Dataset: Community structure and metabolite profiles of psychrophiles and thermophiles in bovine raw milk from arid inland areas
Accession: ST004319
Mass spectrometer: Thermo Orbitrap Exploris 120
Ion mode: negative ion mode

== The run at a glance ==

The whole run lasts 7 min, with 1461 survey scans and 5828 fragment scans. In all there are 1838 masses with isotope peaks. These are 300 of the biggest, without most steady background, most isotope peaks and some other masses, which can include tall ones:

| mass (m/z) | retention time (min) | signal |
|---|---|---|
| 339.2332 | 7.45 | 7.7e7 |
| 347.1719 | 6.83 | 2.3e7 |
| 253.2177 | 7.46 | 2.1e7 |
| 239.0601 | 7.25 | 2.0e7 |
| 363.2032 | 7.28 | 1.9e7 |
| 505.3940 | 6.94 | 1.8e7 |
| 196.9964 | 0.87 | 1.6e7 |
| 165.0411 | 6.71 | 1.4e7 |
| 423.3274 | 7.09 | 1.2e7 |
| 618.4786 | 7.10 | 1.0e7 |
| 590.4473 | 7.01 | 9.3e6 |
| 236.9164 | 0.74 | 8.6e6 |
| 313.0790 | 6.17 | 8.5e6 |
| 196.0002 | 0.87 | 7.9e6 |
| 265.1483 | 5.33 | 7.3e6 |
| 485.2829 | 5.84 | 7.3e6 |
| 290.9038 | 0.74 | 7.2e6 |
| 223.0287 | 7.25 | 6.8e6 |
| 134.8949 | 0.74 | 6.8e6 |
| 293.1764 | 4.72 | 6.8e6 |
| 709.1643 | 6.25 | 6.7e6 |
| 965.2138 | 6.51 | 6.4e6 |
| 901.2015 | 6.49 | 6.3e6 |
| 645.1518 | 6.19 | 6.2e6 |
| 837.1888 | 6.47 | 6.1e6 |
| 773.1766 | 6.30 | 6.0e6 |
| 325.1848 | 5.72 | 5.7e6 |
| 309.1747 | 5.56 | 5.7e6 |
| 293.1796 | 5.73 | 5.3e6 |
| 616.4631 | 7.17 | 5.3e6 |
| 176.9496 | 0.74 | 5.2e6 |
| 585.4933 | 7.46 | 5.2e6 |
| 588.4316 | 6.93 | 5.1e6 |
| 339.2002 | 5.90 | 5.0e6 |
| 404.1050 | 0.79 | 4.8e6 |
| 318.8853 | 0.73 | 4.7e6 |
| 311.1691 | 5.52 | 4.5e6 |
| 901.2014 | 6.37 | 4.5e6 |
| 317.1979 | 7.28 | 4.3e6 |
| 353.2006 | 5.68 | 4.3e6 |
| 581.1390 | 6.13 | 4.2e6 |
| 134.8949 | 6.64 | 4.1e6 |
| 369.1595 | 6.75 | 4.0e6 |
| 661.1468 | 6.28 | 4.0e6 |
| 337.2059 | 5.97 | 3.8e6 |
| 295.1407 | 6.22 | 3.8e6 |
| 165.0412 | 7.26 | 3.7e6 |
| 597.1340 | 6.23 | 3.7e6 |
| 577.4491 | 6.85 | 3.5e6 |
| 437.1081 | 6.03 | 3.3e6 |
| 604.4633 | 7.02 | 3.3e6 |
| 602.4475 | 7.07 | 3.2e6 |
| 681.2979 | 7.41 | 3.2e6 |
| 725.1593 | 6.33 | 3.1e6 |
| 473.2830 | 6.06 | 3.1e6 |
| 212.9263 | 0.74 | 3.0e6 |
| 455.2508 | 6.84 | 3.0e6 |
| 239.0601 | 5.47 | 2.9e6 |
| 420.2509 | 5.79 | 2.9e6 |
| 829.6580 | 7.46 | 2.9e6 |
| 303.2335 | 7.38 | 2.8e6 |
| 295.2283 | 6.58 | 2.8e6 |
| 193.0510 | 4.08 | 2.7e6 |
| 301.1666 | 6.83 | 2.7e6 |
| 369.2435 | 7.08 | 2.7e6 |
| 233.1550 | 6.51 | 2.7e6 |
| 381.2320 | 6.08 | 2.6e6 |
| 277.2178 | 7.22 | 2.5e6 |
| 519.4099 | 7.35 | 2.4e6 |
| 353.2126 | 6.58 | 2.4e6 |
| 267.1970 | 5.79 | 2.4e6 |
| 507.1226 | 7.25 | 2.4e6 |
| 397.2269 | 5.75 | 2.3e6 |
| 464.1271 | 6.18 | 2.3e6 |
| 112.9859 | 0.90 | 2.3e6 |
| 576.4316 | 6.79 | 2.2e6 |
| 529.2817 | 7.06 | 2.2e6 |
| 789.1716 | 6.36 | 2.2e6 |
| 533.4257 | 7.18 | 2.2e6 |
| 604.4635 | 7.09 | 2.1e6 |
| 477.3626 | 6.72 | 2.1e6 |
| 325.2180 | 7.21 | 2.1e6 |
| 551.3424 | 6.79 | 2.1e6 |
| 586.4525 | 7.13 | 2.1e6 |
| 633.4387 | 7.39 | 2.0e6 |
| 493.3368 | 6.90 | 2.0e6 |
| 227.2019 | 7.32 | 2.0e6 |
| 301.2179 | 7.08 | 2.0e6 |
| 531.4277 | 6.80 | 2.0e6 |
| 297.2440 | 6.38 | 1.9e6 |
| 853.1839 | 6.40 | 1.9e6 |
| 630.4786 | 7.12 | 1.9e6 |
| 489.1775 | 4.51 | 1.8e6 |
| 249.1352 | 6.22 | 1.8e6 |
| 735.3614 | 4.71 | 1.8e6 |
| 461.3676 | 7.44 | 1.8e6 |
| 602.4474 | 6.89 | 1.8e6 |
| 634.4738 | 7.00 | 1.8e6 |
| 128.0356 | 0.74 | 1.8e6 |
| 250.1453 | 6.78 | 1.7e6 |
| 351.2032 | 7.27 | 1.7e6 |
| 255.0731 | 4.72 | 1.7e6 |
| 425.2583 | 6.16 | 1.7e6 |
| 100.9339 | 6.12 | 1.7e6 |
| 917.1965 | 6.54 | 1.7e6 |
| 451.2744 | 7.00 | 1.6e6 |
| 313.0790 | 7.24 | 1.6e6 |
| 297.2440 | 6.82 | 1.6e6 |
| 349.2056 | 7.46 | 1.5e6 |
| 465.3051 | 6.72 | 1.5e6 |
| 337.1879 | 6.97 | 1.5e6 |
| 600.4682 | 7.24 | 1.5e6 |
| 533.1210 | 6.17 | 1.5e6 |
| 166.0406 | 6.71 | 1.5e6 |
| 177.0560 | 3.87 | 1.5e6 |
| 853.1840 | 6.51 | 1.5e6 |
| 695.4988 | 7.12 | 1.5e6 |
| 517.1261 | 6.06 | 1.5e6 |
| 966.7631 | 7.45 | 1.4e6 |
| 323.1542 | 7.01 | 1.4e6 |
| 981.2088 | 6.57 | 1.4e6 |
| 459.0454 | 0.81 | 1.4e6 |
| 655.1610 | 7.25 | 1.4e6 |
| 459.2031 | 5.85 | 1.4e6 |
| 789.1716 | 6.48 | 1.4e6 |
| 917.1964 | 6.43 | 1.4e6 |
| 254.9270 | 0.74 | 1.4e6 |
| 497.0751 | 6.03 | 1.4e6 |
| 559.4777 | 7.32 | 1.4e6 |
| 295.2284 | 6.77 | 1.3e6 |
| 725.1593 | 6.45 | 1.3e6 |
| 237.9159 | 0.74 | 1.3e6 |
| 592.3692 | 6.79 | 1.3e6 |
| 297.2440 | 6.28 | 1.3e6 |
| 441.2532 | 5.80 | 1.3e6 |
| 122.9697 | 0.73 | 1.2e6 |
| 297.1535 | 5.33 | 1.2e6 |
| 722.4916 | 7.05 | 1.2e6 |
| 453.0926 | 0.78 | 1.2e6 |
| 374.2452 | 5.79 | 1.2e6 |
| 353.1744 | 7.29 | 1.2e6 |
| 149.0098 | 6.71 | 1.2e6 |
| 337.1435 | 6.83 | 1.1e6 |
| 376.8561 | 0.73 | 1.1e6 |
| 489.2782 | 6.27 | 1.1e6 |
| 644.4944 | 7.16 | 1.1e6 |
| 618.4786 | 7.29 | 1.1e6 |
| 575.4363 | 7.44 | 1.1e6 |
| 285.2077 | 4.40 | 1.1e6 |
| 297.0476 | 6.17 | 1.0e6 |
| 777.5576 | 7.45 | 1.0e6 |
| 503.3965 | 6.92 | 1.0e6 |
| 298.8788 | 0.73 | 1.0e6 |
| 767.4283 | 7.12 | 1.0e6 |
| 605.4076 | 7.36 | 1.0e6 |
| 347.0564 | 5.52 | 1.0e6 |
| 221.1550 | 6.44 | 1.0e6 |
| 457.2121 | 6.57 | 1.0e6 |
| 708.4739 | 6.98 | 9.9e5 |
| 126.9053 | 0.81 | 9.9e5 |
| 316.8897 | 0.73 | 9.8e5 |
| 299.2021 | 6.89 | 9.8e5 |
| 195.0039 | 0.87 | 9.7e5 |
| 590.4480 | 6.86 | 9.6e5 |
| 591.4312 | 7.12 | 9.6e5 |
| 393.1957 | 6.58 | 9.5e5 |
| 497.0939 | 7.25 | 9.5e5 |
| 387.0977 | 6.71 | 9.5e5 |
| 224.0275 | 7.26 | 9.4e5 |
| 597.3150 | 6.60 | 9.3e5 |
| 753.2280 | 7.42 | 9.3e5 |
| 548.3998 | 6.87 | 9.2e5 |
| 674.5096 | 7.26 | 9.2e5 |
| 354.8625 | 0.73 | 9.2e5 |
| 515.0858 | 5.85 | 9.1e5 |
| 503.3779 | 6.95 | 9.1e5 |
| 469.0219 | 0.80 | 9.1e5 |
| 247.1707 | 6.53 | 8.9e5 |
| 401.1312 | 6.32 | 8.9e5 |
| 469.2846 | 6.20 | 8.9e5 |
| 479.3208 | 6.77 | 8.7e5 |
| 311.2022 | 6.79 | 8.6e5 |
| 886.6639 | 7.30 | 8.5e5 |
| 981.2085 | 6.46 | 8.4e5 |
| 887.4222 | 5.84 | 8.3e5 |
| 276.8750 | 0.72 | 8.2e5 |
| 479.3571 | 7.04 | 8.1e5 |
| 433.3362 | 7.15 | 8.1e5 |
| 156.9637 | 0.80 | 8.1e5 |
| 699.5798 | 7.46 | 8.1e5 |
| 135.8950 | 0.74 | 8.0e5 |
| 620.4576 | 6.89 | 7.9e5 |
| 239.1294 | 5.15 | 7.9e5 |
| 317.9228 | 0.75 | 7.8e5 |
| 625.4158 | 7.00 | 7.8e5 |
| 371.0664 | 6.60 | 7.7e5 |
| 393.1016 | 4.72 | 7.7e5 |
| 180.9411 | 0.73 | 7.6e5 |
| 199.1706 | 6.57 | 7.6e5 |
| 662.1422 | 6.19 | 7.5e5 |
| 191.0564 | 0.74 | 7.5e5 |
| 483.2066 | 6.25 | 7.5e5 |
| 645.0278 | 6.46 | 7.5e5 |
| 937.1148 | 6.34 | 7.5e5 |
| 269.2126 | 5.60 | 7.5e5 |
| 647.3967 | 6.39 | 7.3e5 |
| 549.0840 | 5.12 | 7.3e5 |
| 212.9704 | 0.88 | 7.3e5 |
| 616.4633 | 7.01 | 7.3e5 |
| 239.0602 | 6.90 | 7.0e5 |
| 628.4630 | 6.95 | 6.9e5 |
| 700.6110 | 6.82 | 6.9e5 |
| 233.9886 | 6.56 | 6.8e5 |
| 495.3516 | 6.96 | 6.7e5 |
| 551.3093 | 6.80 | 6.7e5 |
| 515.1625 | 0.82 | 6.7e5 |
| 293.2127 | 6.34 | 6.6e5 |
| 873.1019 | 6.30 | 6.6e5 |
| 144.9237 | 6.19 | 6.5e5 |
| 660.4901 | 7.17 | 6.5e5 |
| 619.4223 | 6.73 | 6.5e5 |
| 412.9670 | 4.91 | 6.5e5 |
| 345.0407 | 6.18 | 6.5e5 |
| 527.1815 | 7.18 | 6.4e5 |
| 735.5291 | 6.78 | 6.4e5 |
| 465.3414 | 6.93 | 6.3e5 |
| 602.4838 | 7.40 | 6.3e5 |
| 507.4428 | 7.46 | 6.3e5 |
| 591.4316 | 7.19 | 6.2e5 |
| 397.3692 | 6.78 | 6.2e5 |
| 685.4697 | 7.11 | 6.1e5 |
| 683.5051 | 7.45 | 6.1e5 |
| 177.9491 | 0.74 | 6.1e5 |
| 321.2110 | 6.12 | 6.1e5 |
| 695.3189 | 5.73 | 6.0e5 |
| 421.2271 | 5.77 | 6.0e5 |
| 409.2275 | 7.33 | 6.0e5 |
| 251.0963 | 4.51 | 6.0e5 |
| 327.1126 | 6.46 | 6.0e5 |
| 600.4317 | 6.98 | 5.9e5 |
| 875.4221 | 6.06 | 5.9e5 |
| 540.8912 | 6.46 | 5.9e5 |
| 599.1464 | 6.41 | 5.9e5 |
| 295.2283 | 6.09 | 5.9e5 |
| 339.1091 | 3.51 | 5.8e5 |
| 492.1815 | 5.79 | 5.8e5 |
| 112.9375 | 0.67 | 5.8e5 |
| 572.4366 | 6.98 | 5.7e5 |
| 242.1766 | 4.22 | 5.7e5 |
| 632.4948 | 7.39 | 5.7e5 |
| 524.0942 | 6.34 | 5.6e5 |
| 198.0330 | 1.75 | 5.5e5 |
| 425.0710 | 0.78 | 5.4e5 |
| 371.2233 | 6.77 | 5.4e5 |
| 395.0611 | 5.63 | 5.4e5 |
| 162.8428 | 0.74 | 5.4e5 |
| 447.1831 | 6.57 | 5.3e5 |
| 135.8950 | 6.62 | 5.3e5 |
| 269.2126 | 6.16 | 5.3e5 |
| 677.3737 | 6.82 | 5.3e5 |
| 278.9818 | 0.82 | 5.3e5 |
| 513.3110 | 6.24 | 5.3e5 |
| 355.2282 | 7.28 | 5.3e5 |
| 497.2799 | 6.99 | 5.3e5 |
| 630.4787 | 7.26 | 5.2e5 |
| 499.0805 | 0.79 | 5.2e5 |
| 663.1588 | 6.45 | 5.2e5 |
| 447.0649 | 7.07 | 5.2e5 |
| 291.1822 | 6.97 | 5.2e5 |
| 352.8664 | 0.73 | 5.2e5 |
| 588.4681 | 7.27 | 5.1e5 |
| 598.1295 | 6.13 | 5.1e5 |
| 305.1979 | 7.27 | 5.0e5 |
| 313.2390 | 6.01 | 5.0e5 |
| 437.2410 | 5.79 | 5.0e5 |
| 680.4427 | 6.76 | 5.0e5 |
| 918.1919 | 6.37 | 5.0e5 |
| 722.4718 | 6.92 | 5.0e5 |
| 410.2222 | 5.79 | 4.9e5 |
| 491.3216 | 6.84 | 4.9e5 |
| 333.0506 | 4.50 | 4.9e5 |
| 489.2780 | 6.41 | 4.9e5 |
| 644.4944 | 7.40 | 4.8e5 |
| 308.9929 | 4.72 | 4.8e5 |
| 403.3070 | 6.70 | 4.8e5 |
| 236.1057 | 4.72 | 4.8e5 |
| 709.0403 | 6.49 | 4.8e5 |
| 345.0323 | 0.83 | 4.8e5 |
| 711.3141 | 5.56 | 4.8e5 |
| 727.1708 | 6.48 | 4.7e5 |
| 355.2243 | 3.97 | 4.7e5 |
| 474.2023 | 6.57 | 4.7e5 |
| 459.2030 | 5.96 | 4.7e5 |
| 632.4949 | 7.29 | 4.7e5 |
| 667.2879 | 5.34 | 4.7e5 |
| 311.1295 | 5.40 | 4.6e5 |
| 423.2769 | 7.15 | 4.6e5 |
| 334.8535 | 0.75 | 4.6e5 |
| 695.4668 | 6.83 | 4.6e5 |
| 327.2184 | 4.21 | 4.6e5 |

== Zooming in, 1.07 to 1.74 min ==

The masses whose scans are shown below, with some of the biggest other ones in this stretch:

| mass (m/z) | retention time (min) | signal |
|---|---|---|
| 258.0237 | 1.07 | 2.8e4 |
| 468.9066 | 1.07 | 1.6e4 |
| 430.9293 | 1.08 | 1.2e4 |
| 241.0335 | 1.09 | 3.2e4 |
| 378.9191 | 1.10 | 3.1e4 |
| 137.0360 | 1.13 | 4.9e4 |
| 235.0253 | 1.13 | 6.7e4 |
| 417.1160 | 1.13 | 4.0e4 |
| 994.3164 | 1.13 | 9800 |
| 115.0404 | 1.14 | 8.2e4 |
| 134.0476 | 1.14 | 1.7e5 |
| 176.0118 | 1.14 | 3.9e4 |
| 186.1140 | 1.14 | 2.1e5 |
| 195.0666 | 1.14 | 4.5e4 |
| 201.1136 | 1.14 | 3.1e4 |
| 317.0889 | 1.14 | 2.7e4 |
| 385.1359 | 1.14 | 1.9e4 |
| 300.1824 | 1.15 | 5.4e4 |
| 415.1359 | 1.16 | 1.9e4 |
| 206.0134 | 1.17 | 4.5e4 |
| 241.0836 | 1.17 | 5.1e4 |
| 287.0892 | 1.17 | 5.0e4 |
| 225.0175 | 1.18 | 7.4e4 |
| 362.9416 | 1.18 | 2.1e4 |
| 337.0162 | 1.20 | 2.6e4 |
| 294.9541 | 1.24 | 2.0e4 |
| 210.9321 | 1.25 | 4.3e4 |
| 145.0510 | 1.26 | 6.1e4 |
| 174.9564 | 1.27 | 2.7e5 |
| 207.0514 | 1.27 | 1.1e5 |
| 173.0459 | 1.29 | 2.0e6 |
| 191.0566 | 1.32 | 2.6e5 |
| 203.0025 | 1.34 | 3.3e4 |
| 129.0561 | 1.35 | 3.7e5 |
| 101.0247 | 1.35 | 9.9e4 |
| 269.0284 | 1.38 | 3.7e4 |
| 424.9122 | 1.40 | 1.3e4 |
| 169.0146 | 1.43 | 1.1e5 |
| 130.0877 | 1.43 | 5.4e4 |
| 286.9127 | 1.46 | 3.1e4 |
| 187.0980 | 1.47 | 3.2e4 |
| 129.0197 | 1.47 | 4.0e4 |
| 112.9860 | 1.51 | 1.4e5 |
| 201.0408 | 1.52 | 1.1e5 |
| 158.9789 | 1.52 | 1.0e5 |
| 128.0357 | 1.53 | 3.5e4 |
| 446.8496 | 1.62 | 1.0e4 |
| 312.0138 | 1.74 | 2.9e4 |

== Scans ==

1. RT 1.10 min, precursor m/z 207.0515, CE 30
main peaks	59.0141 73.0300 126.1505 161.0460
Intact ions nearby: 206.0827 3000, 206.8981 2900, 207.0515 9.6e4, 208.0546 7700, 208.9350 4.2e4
Ion formula C7H11O7-; adduct and structure open.
Peak assignments: 59.0141 C2H3O2-; 73.0300 C3H5O2-; 161.0460 C6H9O5- (CH2O2 lost)

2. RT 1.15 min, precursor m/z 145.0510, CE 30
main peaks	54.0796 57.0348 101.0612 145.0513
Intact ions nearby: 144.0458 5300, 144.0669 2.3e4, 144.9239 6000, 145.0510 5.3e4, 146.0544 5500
Ion formula C6H9O4-; adduct and structure open.
Peak assignments: 57.0348 C3H5O- (C3H4O3 lost); 101.0612 C5H9O2- (CO2 lost); 145.0513 C6H9O4- precursor

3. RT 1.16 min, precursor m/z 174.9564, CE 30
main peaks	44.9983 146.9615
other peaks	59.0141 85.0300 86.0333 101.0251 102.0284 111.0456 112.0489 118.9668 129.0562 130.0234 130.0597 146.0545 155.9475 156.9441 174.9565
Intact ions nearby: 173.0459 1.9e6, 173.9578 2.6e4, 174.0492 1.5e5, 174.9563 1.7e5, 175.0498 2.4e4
Ion formula CH3O8S-; adduct and structure open. May be an in-source fragment.
Peak assignments: 44.9983 CHO2-; 174.9565 CH3O8S- precursor

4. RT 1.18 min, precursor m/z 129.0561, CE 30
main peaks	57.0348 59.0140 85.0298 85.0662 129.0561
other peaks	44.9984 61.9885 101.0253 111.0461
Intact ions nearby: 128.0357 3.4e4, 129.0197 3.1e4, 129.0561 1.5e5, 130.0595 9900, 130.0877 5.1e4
Ion formula C6H9O3-; adduct and structure open.
Peak assignments: 44.9984 CHO2- (C5H8O lost); 57.0348 C3H5O- (C3H4O2 lost); 59.0140 C2H3O2- (C4H6O lost); 85.0298 C4H5O2- (C2H4O lost); 85.0662 C5H9O- (CO2 lost); 101.0253 C4H5O3- (C2H4 lost); 111.0461 C6H7O2- (H2O lost); 129.0561 C6H9O3- precursor

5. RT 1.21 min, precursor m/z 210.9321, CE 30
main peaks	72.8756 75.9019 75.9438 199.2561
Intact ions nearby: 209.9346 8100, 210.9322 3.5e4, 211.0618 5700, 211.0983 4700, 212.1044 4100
Likely inorganic or metal-containing ion.

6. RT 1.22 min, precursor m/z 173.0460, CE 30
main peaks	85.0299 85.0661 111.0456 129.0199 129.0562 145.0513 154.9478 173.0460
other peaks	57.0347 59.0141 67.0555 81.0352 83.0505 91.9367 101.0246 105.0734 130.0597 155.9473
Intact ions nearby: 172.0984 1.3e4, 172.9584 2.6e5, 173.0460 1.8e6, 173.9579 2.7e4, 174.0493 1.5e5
Likely formula C7H10O5 ([M-H]-, ion C7H9O5-).
Structure candidates for C7H10O5 [M-H]-, most likely first: 0.30 2-Oxoheptanedioic acid, O=C(O)CCCCC(=O)C(=O)O; 0.05 C=C(C(=O)O)C(O)CCC(=O)O (in silico); 0.04 2-(2-oxoethyl)pentanedioic acid, O=CCC(CCC(=O)O)C(=O)O; 0.03 O=C(O)CCC1OC(=O)CC1O (in silico); 0.58 something else
Peak assignments: 57.0347 C3H5O-; 59.0141 C2H3O2-; 67.0555 C5H7-; 83.0505 C5H7O- (C2H2O4 lost); 85.0299 C4H5O2- (C3H4O3 lost); 85.0661 C5H9O- (C2O4 lost); 101.0246 C4H5O3- (C3H4O2 lost); 111.0456 C6H7O2- (CH2O3 lost); 129.0199 C5H5O4- (C2H4O lost); 129.0562 C6H9O3- (CO2 lost); 145.0513 C6H9O4- (CO lost); 173.0460 C7H9O5- precursor

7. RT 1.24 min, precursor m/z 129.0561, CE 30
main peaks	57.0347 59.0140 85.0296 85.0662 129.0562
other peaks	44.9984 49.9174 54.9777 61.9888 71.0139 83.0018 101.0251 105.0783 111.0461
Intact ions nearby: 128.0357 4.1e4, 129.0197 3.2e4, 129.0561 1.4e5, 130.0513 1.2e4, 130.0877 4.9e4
Ion formula C6H9O3-; adduct and structure open.
Peak assignments: 44.9984 CHO2- (C5H8O lost); 57.0347 C3H5O- (C3H4O2 lost); 59.0140 C2H3O2- (C4H6O lost); 71.0139 C3H3O2- (C3H6O lost); 85.0296 C4H5O2- (C2H4O lost); 85.0662 C5H9O- (CO2 lost); 101.0251 C4H5O3- (C2H4 lost); 111.0461 C6H7O2- (H2O lost); 129.0562 C6H9O3- precursor

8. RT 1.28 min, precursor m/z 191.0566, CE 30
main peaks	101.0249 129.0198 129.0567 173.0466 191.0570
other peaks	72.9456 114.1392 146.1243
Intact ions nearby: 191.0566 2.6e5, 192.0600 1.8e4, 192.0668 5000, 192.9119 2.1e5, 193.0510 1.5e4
Ion formula C7H11O6-; adduct and structure open.
Peak assignments: 101.0249 C4H5O3- (C3H6O3 lost); 129.0198 C5H5O4- (C2H6O2 lost); 129.0567 C6H9O3- (CH2O3 lost); 173.0466 C7H9O5- (H2O lost); 191.0570 C7H11O6- precursor

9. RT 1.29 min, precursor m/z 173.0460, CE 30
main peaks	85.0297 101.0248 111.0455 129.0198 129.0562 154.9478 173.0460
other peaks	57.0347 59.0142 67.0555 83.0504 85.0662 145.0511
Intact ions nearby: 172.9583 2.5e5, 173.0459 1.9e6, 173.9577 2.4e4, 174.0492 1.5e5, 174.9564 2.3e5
Likely formula C7H10O5 ([M-H]-, ion C7H9O5-).
Structure candidates for C7H10O5 [M-H]-, most likely first: 0.30 2-Oxoheptanedioic acid, O=C(O)CCCCC(=O)C(=O)O; 0.05 C=C(C(=O)O)C(O)CCC(=O)O (in silico); 0.04 2-(2-oxoethyl)pentanedioic acid, O=CCC(CCC(=O)O)C(=O)O; 0.03 O=C(O)CCC1OC(=O)CC1O (in silico); 0.58 something else
Peak assignments: 57.0347 C3H5O-; 59.0142 C2H3O2-; 67.0555 C5H7-; 83.0504 C5H7O- (C2H2O4 lost); 85.0297 C4H5O2- (C3H4O3 lost); 85.0662 C5H9O- (C2O4 lost); 101.0248 C4H5O3- (C3H4O2 lost); 111.0455 C6H7O2- (CH2O3 lost); 129.0198 C5H5O4- (C2H4O lost); 129.0562 C6H9O3- (CO2 lost); 145.0511 C6H9O4- (CO lost); 173.0460 C7H9O5- precursor

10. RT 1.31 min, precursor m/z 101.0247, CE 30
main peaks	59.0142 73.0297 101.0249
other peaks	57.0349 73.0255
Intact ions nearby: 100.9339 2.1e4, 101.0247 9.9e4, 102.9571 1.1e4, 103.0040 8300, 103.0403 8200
Ion formula C4H5O3-; adduct and structure open.
Peak assignments: 57.0349 C3H5O- (CO2 lost); 59.0142 C2H3O2- (C2H2O lost); 73.0297 C3H5O2- (CO lost); 101.0249 C4H5O3- precursor

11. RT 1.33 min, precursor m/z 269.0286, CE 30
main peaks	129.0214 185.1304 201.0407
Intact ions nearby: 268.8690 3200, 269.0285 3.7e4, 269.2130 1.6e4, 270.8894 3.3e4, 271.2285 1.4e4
Ion formula C9H10NaO8-; adduct and structure open. Another ion of the same compound would help confirm this.
Peak assignments: 201.0407 C8H9O6- (CHNaO2 lost)

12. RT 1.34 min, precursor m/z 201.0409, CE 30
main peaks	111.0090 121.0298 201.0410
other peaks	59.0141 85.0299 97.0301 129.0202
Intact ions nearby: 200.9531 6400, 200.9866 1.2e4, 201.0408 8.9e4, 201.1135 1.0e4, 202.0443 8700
Ion formula C8H9O6-; adduct and structure open.
Peak assignments: 59.0141 C2H3O2-; 85.0299 C4H5O2-; 97.0301 C5H5O2-; 111.0090 C5H3O3- (C3H6O3 lost); 121.0298 C7H5O2- (CH4O4 lost); 129.0202 C5H5O4- (C3H4O2 lost); 201.0410 C8H9O6- precursor

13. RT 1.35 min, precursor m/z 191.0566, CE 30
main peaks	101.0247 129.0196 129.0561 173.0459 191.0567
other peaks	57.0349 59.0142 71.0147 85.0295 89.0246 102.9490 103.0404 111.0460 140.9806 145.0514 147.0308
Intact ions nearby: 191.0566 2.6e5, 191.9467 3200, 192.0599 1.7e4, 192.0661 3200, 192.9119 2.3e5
Ion formula C7H11O6-; adduct and structure open.
Peak assignments: 59.0142 C2H3O2-; 85.0295 C4H5O2-; 89.0246 C3H5O3-; 101.0247 C4H5O3- (C3H6O3 lost); 103.0404 C4H7O3- (C3H4O3 lost); 111.0460 C6H7O2- (CH4O4 lost); 129.0196 C5H5O4- (C2H6O2 lost); 129.0561 C6H9O3- (CH2O3 lost); 145.0514 C6H9O4- (CH2O2 lost); 147.0308 C5H7O5- (C2H4O lost); 173.0459 C7H9O5- (H2O lost); 191.0567 C7H11O6- precursor

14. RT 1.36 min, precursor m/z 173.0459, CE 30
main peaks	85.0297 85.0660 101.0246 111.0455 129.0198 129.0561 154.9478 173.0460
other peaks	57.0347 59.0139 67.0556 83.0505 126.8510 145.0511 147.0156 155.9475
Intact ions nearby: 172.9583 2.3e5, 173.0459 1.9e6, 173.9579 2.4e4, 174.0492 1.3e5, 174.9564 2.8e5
Likely formula C7H10O5 ([M-H]-, ion C7H9O5-).
Structure candidates for C7H10O5 [M-H]-, most likely first: 0.30 2-Oxoheptanedioic acid, O=C(O)CCCCC(=O)C(=O)O; 0.05 C=C(C(=O)O)C(O)CCC(=O)O (in silico); 0.04 2-(2-oxoethyl)pentanedioic acid, O=CCC(CCC(=O)O)C(=O)O; 0.03 O=C(O)CCC1OC(=O)CC1O (in silico); 0.58 something else
Peak assignments: 57.0347 C3H5O-; 59.0139 C2H3O2-; 67.0556 C5H7-; 83.0505 C5H7O- (C2H2O4 lost); 85.0297 C4H5O2- (C3H4O3 lost); 85.0660 C5H9O- (C2O4 lost); 101.0246 C4H5O3- (C3H4O2 lost); 111.0455 C6H7O2- (CH2O3 lost); 129.0198 C5H5O4- (C2H4O lost); 129.0561 C6H9O3- (CO2 lost); 145.0511 C6H9O4- (CO lost); 173.0460 C7H9O5- precursor

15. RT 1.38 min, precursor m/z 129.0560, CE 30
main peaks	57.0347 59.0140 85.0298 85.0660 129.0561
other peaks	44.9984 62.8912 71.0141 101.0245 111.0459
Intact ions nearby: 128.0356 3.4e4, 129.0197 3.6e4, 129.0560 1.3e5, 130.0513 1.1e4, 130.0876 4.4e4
Ion formula C6H9O3-; adduct and structure open.
Peak assignments: 44.9984 CHO2- (C5H8O lost); 57.0347 C3H5O- (C3H4O2 lost); 59.0140 C2H3O2- (C4H6O lost); 71.0141 C3H3O2- (C3H6O lost); 85.0298 C4H5O2- (C2H4O lost); 85.0660 C5H9O- (CO2 lost); 101.0245 C4H5O3- (C2H4 lost); 111.0459 C6H7O2- (H2O lost); 129.0561 C6H9O3- precursor

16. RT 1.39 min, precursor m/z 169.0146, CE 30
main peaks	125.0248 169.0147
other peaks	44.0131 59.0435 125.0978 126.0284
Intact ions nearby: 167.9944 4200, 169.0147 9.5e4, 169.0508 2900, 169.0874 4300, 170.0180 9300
Likely formula C7H6O5 ([M-H]-, ion C7H5O5-).
Structure candidates for C7H6O5 [M-H]-, most likely first: 0.16 Phloroglucinol carboxylic acid, O=C(O)c1c(O)cc(O)cc1O; 0.14 Gallic acid, O=C(O)c1cc(O)c(O)c(O)c1; 0.04 5-hydroxy-2-methyl-4-oxopyran-3-carboxylic acid, Cc1occ(O)c(=O)c1C(=O)O; 0.66 something else
Peak assignments: 125.0248 C6H5O3- (CO2 lost); 169.0147 C7H5O5- precursor

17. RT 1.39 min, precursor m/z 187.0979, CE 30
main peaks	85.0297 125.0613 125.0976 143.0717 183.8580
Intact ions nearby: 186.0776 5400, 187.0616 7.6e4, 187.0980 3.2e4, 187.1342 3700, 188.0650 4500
Ion formula C9H15O4-; adduct and structure open.
Peak assignments: 85.0297 C4H5O2-; 125.0613 C7H9O2- (C2H6O2 lost); 125.0976 C8H13O- (CH2O3 lost); 143.0717 C7H11O3- (C2H4O lost)

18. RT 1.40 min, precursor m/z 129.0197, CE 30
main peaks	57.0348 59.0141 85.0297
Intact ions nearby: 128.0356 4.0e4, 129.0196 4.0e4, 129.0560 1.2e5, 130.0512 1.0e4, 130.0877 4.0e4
Likely formula C5H6O4 ([M-H]-, ion C5H5O4-).
Structure candidates for C5H6O4 [M-H]-, most likely first: 0.22 Acetylpyruvic acid, CC(=O)CC(=O)C(=O)O; 0.10 3,4-dioxopentanoic acid, CC(=O)C(=O)CC(=O)O; 0.08 3-(3-hydroxyoxiran-2-yl)prop-2-enoic acid, O=C(O)C=CC1OC1O; 0.60 something else
Peak assignments: 57.0348 C3H5O- (C2O3 lost); 59.0141 C2H3O2- (C3H2O2 lost); 85.0297 C4H5O2- (CO2 lost)

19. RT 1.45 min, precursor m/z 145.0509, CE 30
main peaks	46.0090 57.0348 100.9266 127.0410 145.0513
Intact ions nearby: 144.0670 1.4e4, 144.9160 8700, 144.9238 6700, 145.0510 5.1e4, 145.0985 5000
Ion formula C6H9O4-; adduct and structure open.
Peak assignments: 57.0348 C3H5O- (C3H4O3 lost); 127.0410 C6H7O3- (H2O lost); 145.0513 C6H9O4- precursor

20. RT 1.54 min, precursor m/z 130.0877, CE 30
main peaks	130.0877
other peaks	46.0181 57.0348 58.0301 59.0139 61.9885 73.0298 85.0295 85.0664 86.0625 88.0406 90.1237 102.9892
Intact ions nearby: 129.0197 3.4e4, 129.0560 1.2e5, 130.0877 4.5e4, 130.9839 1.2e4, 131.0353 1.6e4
Ion formula C6H12NO2-; adduct and structure open.
Peak assignments: 57.0348 C3H5O- (C3H7NO lost); 58.0301 C2H4NO- (C4H8O lost); 59.0139 C2H3O2- (C4H9N lost); 73.0298 C3H5O2- (C3H7N lost); 85.0295 C4H5O2- (C2H7N lost); 85.0664 C5H9O- (CH3NO lost); 88.0406 C3H6NO2- (C3H6 lost); 130.0877 C6H12NO2- precursor

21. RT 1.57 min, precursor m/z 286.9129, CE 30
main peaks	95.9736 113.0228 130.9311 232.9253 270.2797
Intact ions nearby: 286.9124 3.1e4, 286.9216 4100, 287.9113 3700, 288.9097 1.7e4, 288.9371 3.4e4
Likely inorganic or metal-containing ion.

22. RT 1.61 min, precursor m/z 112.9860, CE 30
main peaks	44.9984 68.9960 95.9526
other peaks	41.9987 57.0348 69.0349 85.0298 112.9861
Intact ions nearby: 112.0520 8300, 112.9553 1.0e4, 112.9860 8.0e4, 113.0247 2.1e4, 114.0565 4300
Ion formula C2F3O2-; adduct and structure open. Some main peaks are unassigned, so the spectrum may be mixed.

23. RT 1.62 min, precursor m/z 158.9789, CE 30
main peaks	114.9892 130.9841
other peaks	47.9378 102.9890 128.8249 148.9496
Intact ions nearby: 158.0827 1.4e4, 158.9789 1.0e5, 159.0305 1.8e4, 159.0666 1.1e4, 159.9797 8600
Probably not a sample metabolite as such: magnesium adduct ion, MgC3H3O6-.

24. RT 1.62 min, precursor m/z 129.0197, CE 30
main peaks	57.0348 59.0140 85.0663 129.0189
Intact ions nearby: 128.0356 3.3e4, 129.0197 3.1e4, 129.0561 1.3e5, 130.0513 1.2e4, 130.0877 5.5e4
Likely formula C5H6O4 ([M-H]-, ion C5H5O4-). The spectrum may be mixed.
Structure candidates for C5H6O4 [M-H]-, most likely first: 0.04 2-oxoethyl 2-oxopropanoate, CC(=O)C(=O)OCC=O; 0.03 2-acetyloxyprop-2-enoic acid, C=C(OC(C)=O)C(=O)O; 0.03 4-hydroxyoxane-2,6-dione, O=C1CC(O)CC(=O)O1 (in silico); 0.90 something else
Peak assignments: 57.0348 C3H5O- (C2O3 lost); 59.0140 C2H3O2- (C3H2O2 lost); 129.0189 C5H5O4- precursor

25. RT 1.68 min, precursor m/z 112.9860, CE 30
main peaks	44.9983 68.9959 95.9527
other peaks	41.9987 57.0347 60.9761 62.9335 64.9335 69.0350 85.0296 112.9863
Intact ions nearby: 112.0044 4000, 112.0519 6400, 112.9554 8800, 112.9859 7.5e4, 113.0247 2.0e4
Ion formula C2F3O2-; adduct and structure open. Some main peaks are unassigned, so the spectrum may be mixed.

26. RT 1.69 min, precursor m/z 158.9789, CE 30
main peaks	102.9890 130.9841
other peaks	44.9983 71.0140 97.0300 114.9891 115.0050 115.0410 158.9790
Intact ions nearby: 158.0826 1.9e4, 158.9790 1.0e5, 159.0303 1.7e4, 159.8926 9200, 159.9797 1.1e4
Probably not a sample metabolite as such: magnesium adduct ion, MgC3H3O6-.

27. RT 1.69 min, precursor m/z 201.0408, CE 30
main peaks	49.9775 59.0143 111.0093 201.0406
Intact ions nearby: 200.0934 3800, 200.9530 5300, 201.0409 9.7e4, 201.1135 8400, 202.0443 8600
Likely formula C8H10O6 ([M-H]-, ion C8H9O6-).
Structure candidates for C8H10O6 [M-H]-, most likely first: 0.28 [5-(2-hydroxyethyl)-2-oxo-1,3-dioxol-4-yl]methyl acetate, CC(=O)OCc1oc(=O)oc1CCO; 0.18 2-[2-(2-ethoxy-2-oxoethyl)-3-oxooxiran-2-yl]acetic acid, CCOC(=O)CC1(CC(=O)O)OC1=O; 0.16 2-(1,2-dihydroxypropyl)-1,3-dioxepine-4,7-dione, CC(O)C(O)C1OC(=O)C=CC(=O)O1; 0.38 something else
Peak assignments: 59.0143 C2H3O2-; 111.0093 C5H3O3- (C3H6O3 lost); 201.0406 C8H9O6- precursor

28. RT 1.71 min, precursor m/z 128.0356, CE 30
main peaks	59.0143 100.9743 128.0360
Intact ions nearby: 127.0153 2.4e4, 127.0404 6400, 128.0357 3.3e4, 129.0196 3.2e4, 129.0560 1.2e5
Likely formula C5H7NO3 ([M-H]-, ion C5H6NO3-). A better scan would help confirm this.
Peak assignments: 59.0143 C2H3O2- (C3H3NO lost); 128.0360 C5H6NO3- precursor

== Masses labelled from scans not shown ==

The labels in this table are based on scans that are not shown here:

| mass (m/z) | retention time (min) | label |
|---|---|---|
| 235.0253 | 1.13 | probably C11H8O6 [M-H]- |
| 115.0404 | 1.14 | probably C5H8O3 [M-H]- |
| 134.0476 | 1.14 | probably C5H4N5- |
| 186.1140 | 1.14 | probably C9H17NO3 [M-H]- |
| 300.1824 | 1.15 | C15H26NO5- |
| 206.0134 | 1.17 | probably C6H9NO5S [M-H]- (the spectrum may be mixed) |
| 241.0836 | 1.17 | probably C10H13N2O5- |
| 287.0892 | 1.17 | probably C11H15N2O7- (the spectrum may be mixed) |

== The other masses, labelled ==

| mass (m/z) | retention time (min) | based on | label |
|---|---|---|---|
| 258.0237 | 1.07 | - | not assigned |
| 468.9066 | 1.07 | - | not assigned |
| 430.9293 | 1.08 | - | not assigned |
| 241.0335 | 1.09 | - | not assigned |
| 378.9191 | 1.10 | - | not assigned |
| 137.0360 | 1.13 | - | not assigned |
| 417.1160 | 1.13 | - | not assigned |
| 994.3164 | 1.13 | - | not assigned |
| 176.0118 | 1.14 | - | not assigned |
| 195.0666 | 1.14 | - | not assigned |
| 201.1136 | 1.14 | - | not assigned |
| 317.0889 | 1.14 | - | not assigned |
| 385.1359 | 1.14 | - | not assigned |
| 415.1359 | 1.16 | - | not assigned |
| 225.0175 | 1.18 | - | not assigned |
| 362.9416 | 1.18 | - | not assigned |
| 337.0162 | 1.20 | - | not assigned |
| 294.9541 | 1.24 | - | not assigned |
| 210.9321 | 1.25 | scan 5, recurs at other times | probably an inorganic or metal-containing ion (perhaps background, or a peak's tail) |
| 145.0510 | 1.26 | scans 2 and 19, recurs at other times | C6H9O4- (perhaps background, or a peak's tail) |
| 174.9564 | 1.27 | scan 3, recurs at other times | probably CH3O8S- (perhaps background, or a peak's tail) |
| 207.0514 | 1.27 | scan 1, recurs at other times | C7H11O7- (perhaps background, or a peak's tail) |
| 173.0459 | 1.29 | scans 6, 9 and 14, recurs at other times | probably C7H10O5 [M-H]- (perhaps background, or a peak's tail) |
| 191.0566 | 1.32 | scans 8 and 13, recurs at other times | C7H11O6- (perhaps background, or a peak's tail) |
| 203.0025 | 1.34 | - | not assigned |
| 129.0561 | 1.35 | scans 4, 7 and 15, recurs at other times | C6H9O3- (perhaps background, or a peak's tail) |
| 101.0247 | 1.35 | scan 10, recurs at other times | C4H5O3- (perhaps background, or a peak's tail) |
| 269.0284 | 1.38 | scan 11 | probably C9H10NaO8- |
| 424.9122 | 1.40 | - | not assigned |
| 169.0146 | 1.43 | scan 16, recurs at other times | probably C7H6O5 [M-H]- (perhaps background, or a peak's tail) |
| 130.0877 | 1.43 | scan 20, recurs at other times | C6H12NO2- (perhaps background, or a peak's tail) |
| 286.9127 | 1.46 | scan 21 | probably an inorganic or metal-containing ion |
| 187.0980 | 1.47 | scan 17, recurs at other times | C9H15O4- (perhaps background, or a peak's tail) |
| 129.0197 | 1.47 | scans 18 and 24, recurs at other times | probably C5H6O4 [M-H]- (perhaps background, or a peak's tail) |
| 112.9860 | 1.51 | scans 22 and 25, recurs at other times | probably C2F3O2- (the spectrum may be mixed) (perhaps background, or a peak's tail) |
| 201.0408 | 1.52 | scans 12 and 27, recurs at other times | probably C8H10O6 [M-H]- (perhaps background, or a peak's tail) |
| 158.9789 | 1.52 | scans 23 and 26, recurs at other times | probably a magnesium adduct ion (perhaps background, or a peak's tail) |
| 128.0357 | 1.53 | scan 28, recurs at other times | probably C5H7NO3 [M-H]- (perhaps background, or a peak's tail) |
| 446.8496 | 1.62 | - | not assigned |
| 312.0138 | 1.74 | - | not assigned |